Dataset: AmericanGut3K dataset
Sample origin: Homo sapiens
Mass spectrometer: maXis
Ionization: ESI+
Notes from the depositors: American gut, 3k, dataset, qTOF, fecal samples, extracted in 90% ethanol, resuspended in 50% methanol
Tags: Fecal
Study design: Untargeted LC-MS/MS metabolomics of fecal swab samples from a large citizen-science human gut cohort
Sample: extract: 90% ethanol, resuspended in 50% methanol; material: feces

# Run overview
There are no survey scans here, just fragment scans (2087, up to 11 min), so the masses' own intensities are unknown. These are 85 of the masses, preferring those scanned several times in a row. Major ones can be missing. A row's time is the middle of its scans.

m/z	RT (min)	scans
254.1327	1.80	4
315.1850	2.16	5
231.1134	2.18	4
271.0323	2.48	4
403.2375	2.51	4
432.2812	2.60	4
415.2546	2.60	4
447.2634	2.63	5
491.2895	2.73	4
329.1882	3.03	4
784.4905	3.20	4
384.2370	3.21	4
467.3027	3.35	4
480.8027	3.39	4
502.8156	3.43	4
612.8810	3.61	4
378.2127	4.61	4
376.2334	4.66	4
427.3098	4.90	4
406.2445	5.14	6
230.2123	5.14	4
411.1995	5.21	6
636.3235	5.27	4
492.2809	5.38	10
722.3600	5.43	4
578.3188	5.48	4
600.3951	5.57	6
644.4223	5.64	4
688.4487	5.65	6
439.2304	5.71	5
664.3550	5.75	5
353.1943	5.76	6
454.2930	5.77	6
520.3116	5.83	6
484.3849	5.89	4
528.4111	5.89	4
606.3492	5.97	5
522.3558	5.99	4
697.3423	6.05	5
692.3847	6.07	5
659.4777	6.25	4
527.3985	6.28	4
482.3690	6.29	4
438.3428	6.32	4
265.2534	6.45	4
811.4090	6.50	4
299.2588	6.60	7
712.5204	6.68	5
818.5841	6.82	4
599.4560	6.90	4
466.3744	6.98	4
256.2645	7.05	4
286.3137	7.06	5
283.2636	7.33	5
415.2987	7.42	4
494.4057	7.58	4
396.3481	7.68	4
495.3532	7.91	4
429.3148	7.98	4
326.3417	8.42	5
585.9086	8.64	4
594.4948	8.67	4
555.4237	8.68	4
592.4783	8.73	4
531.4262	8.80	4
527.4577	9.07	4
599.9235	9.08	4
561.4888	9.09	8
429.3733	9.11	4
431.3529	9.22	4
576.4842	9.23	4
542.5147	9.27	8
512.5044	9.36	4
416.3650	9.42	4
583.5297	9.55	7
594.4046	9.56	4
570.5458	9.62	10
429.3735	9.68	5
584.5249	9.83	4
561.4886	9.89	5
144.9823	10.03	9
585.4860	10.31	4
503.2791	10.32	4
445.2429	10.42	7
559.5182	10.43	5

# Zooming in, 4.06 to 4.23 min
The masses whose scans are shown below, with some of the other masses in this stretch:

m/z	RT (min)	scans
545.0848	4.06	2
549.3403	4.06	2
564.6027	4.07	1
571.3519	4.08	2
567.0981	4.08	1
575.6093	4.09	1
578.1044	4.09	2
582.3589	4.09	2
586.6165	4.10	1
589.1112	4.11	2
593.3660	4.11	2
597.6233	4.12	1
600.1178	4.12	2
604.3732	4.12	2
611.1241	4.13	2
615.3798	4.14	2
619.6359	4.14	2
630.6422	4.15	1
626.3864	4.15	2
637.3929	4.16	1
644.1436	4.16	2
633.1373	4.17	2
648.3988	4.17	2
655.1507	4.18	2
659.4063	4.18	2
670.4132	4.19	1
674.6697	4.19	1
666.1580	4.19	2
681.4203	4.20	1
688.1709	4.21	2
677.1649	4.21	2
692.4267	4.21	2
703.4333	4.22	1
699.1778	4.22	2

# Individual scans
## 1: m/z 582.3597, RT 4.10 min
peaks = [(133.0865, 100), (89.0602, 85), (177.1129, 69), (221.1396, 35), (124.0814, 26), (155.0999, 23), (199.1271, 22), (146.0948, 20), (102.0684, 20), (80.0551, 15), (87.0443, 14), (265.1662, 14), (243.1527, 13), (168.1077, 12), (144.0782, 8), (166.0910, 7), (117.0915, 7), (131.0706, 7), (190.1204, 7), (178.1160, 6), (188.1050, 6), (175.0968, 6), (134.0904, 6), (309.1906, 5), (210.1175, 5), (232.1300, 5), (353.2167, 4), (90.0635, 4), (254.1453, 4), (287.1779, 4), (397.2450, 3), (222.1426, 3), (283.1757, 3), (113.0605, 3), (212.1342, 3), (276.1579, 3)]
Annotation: Fragments with one fitting formula: 131.0706 C6H11O3+, 117.0915 C6H13O2+, 89.0602 C4H9O2+, 87.0443 C4H7O2+. Commonly read as 89.0602 (polyethylene glycol unit), though other structures fit.

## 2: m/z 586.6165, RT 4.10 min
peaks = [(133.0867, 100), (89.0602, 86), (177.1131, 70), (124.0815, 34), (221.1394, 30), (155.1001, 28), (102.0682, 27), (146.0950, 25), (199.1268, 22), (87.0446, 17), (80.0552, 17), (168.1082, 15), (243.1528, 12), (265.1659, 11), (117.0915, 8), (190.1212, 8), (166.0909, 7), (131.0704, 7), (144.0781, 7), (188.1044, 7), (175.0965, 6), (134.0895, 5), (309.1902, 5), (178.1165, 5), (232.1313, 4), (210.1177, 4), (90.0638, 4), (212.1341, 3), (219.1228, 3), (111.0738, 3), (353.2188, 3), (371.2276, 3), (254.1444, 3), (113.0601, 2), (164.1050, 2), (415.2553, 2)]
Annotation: Fragments with one fitting formula: 131.0704 C6H11O3+, 117.0915 C6H13O2+, 89.0602 C4H9O2+, 87.0446 C4H7O2+. Commonly read as 89.0602 (polyethylene glycol unit), though other structures fit.

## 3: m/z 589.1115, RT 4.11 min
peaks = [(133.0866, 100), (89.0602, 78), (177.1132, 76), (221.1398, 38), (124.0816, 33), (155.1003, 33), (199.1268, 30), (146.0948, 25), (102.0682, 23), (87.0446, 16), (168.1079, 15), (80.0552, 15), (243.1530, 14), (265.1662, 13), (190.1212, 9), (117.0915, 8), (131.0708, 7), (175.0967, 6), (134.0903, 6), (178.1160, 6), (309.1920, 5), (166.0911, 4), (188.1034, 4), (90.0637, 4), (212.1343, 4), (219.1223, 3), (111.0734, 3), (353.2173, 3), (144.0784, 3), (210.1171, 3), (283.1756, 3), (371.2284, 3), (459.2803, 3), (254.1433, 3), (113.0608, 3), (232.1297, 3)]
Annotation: Fragments with one fitting formula: 131.0708 C6H11O3+, 117.0915 C6H13O2+, 89.0602 C4H9O2+, 87.0446 C4H7O2+. Commonly read as 89.0602 (polyethylene glycol unit), though other structures fit.

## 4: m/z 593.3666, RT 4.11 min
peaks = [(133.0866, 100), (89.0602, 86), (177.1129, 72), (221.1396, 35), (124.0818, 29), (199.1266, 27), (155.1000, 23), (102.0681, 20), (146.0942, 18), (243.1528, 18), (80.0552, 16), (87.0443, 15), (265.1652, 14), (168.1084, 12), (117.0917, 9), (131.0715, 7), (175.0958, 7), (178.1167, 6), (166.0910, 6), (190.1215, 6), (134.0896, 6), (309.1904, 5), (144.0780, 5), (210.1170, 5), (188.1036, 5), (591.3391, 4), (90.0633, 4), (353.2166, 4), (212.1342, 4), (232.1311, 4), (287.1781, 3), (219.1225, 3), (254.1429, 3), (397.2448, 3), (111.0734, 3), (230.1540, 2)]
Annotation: Fragments with one fitting formula: 117.0917 C6H13O2+, 89.0602 C4H9O2+, 87.0443 C4H7O2+. Commonly read as 89.0602 (polyethylene glycol unit), though other structures fit.

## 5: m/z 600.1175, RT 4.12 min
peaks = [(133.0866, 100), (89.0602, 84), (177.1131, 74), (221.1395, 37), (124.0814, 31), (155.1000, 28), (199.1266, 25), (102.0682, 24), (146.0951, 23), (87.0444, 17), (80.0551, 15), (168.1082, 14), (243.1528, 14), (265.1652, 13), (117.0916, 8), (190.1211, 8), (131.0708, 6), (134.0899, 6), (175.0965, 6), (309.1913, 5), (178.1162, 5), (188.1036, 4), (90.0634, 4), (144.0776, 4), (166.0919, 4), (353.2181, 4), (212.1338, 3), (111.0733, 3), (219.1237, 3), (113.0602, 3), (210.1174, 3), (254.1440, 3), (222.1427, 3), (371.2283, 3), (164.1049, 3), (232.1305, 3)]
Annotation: C21H25FN7O9P2+ fits the precursor's mass; [M+H]+ of C21H24FN7O9P2. Structure not assigned.
Fragment ions: m/z 87.0444 C4H7O2+; m/z 89.0602 C4H9O2+; m/z 117.0916 C6H13O2+; m/z 131.0708 C6H11O3+; m/z 146.0951 C10H12N+

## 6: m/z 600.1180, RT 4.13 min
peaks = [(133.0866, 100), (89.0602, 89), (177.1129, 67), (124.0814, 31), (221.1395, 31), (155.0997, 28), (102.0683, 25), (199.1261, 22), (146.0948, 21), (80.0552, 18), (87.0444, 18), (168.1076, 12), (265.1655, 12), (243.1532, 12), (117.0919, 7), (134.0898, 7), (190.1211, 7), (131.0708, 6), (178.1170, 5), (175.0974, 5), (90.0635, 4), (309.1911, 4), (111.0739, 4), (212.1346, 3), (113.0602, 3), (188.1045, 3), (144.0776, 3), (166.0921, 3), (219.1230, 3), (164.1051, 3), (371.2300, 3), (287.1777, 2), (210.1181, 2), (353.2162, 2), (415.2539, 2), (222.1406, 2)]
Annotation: Fragments with one fitting formula: 131.0708 C6H11O3+, 89.0602 C4H9O2+, 87.0444 C4H7O2+. Commonly read as 89.0602 (polyethylene glycol unit), though other structures fit.

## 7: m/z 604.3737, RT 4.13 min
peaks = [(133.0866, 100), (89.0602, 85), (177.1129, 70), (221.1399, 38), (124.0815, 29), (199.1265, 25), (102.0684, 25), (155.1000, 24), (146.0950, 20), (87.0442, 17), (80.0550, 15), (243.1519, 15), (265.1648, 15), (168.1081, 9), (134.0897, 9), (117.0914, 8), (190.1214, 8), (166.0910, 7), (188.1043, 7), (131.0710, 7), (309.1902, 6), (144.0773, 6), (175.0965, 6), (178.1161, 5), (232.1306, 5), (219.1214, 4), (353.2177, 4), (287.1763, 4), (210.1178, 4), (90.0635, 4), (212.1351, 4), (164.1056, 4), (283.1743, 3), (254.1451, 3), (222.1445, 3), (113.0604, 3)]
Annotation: Fragments with one fitting formula: 131.0710 C6H11O3+, 117.0914 C6H13O2+, 89.0602 C4H9O2+, 87.0442 C4H7O2+. Commonly read as 89.0602 (polyethylene glycol unit), though other structures fit.

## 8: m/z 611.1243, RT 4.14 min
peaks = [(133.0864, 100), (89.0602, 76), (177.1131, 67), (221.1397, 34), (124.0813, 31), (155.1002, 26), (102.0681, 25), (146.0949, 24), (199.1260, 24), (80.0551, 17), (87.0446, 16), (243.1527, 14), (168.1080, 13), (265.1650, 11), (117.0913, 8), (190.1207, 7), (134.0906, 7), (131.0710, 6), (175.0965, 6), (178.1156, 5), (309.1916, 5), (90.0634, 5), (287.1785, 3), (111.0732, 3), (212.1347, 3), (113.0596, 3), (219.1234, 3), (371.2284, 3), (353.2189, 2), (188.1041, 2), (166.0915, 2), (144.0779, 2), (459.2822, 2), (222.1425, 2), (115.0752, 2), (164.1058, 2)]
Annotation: Fragments with one fitting formula: 131.0710 C6H11O3+, 117.0913 C6H13O2+, 89.0602 C4H9O2+, 87.0446 C4H7O2+. Commonly read as 89.0602 (polyethylene glycol unit), though other structures fit.

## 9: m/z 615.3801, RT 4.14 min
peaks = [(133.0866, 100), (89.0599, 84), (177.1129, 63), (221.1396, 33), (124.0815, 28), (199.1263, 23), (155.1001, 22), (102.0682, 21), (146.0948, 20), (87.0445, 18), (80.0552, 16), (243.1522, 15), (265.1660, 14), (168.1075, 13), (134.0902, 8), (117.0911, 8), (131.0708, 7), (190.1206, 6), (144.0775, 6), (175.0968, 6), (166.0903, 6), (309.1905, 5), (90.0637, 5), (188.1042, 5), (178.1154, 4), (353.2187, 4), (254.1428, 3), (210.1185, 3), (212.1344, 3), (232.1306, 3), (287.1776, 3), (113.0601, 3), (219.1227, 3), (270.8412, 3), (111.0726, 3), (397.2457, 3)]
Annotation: Fragments with one fitting formula: 131.0708 C6H11O3+, 117.0911 C6H13O2+, 89.0599 C4H9O2+, 87.0445 C4H7O2+. Commonly read as 89.0599 (polyethylene glycol unit), though other structures fit.

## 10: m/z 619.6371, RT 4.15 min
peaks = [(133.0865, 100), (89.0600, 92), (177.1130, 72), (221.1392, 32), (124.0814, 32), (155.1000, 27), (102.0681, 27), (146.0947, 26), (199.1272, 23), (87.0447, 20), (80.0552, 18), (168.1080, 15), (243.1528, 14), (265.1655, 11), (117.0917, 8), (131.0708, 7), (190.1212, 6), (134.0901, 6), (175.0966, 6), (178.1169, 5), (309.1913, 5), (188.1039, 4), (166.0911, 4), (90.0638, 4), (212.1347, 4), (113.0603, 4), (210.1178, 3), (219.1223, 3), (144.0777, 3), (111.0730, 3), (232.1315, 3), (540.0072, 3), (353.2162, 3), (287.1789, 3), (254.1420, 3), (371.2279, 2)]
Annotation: Fragments with one fitting formula: 131.0708 C6H11O3+, 117.0917 C6H13O2+, 89.0600 C4H9O2+, 87.0447 C4H7O2+. Commonly read as 89.0600 (polyethylene glycol unit), though other structures fit.

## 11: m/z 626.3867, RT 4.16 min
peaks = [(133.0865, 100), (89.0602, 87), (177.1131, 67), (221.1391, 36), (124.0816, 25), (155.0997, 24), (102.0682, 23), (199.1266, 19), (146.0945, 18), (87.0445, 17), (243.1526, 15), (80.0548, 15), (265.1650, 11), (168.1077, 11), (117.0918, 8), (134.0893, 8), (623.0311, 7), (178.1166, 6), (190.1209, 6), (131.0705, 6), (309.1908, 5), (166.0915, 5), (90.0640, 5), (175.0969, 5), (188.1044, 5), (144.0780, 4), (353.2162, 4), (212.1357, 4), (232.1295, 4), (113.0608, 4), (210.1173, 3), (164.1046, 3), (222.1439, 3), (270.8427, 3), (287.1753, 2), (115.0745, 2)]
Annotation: Fragments with one fitting formula: 131.0705 C6H11O3+, 117.0918 C6H13O2+, 89.0602 C4H9O2+, 87.0445 C4H7O2+. Commonly read as 89.0602 (polyethylene glycol unit), though other structures fit.

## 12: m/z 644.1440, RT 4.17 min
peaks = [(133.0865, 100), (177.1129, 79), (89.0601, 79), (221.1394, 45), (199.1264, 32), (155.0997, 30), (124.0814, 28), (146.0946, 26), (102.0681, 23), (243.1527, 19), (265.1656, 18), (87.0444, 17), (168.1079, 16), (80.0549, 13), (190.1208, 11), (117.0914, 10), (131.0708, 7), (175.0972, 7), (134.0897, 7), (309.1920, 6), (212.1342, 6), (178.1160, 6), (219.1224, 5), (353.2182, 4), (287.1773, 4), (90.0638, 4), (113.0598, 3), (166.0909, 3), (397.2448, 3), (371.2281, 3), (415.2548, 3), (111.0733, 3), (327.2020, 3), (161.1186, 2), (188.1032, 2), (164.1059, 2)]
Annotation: Best ion formula, uncertain: C26H30NO18+. A better scan would help confirm this.
Fragment ions: m/z 87.0444 C4H7O2+; m/z 89.0601 C4H9O2+; m/z 117.0914 C6H13O2+; m/z 131.0708 C6H11O3+; m/z 175.0972 C8H15O4+; m/z 219.1224 C10H19O5+

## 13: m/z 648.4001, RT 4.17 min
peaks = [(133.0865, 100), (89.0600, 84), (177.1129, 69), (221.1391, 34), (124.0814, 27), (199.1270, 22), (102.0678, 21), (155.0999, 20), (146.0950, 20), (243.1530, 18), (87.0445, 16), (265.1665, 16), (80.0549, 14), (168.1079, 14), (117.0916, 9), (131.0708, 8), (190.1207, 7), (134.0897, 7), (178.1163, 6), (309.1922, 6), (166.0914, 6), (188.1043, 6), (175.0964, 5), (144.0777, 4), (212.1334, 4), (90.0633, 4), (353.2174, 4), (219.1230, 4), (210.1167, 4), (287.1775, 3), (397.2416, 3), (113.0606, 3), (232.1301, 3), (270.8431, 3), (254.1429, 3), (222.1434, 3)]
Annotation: Fragments with one fitting formula: 131.0708 C6H11O3+, 117.0916 C6H13O2+, 89.0600 C4H9O2+, 87.0445 C4H7O2+. Commonly read as 89.0600 (polyethylene glycol unit), though other structures fit.

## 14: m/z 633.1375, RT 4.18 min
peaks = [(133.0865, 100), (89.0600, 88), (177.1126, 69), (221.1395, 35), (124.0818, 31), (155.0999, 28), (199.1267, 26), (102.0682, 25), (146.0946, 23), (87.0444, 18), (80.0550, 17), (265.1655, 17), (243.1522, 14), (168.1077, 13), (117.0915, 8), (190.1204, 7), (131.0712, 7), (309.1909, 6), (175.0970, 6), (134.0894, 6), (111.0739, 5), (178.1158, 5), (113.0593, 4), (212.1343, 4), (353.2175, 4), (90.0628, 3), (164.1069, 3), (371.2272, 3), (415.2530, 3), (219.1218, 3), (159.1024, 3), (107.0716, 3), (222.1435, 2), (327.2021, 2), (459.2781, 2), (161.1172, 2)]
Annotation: Fragments with one fitting formula: 117.0915 C6H13O2+, 89.0600 C4H9O2+, 87.0444 C4H7O2+. Commonly read as 89.0600 (polyethylene glycol unit), though other structures fit.

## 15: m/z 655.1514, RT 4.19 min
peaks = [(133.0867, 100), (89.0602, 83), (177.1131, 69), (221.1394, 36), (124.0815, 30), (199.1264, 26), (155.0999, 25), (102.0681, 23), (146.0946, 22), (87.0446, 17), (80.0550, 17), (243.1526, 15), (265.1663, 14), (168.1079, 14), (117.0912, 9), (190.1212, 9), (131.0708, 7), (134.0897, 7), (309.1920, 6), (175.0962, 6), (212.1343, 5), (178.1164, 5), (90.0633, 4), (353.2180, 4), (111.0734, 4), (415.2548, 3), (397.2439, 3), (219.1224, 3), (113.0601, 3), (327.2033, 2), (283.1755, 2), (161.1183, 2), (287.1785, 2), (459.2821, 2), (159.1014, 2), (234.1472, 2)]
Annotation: Fragments with one fitting formula: 131.0708 C6H11O3+, 117.0912 C6H13O2+, 89.0602 C4H9O2+, 87.0446 C4H7O2+. Commonly read as 89.0602 (polyethylene glycol unit), though other structures fit.

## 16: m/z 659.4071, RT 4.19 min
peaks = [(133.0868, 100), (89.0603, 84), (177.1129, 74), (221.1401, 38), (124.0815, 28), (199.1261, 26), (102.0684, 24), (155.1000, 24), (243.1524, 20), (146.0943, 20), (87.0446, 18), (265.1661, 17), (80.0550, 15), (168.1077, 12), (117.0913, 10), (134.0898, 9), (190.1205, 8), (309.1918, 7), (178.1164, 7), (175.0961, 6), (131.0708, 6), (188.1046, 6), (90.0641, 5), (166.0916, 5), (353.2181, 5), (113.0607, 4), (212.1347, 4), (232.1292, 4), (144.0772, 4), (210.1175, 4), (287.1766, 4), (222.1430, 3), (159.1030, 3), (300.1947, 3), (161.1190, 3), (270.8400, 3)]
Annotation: Fragments with one fitting formula: 131.0708 C6H11O3+, 117.0913 C6H13O2+, 89.0603 C4H9O2+, 87.0446 C4H7O2+. Commonly read as 89.0603 (polyethylene glycol unit), though other structures fit.

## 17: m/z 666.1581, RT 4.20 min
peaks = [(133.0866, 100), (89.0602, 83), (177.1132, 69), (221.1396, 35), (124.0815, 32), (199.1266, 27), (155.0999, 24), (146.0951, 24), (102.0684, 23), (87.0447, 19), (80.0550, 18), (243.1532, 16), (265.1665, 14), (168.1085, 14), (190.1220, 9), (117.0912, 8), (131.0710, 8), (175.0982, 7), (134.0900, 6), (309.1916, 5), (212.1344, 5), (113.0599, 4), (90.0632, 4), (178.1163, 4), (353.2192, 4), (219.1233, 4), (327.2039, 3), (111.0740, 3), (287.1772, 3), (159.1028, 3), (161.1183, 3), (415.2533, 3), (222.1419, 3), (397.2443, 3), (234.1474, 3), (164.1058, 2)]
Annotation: Fragments with one fitting formula: 131.0710 C6H11O3+, 117.0912 C6H13O2+, 89.0602 C4H9O2+, 87.0447 C4H7O2+. Commonly read as 89.0602 (polyethylene glycol unit), though other structures fit.

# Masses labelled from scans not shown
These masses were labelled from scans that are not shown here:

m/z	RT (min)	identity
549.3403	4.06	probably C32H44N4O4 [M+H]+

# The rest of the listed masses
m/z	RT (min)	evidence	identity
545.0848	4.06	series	probably an ethoxylated polymer, in a series with steps of C2H4O
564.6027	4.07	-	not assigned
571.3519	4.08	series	probably an ethoxylated polymer, in a series with steps of C2H4O
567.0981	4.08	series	probably an ethoxylated polymer, in a series with steps of C2H4O
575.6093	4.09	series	probably an ethoxylated polymer, in a series with steps of C2H4O
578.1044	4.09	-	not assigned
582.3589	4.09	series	probably an ethoxylated polymer, in a series with steps of C2H4O
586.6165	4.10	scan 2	not assigned
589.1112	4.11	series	probably an ethoxylated polymer, in a series with steps of C2H4O
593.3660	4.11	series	probably an ethoxylated polymer, in a series with steps of C2H4O
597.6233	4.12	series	probably an ethoxylated polymer, in a series with steps of C2H4O
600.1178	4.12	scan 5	probably C21H24FN7O9P2 [M+H]+
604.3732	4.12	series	probably an ethoxylated polymer, in a series with steps of C2H4O
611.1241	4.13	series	probably an ethoxylated polymer, in a series with steps of C2H4O
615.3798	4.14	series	probably an ethoxylated polymer, in a series with steps of C2H4O
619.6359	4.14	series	probably an ethoxylated polymer, in a series with steps of C2H4O
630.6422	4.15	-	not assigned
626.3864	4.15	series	probably an ethoxylated polymer, in a series with steps of C2H4O
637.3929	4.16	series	probably an ethoxylated polymer, in a series with steps of C2H4O
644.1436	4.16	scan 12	tentatively C26H30NO18+, in a PEG-type series, so probably a contaminant
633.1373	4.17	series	probably an ethoxylated polymer, in a series with steps of C2H4O
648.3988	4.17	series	probably an ethoxylated polymer, in a series with steps of C2H4O
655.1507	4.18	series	probably an ethoxylated polymer, in a series with steps of C2H4O
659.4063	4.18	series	probably an ethoxylated polymer, in a series with steps of C2H4O
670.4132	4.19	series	probably an ethoxylated polymer, in a series with steps of C2H4O
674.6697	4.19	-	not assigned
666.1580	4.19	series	probably an ethoxylated polymer, in a series with steps of C2H4O
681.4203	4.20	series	probably an ethoxylated polymer, in a series with steps of C2H4O
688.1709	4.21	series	probably an ethoxylated polymer, in a series with steps of C2H4O
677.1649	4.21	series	probably an ethoxylated polymer, in a series with steps of C2H4O
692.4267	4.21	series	probably an ethoxylated polymer, in a series with steps of C2H4O
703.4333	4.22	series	probably an ethoxylated polymer, in a series with steps of C2H4O
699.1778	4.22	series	probably an ethoxylated polymer, in a series with steps of C2H4O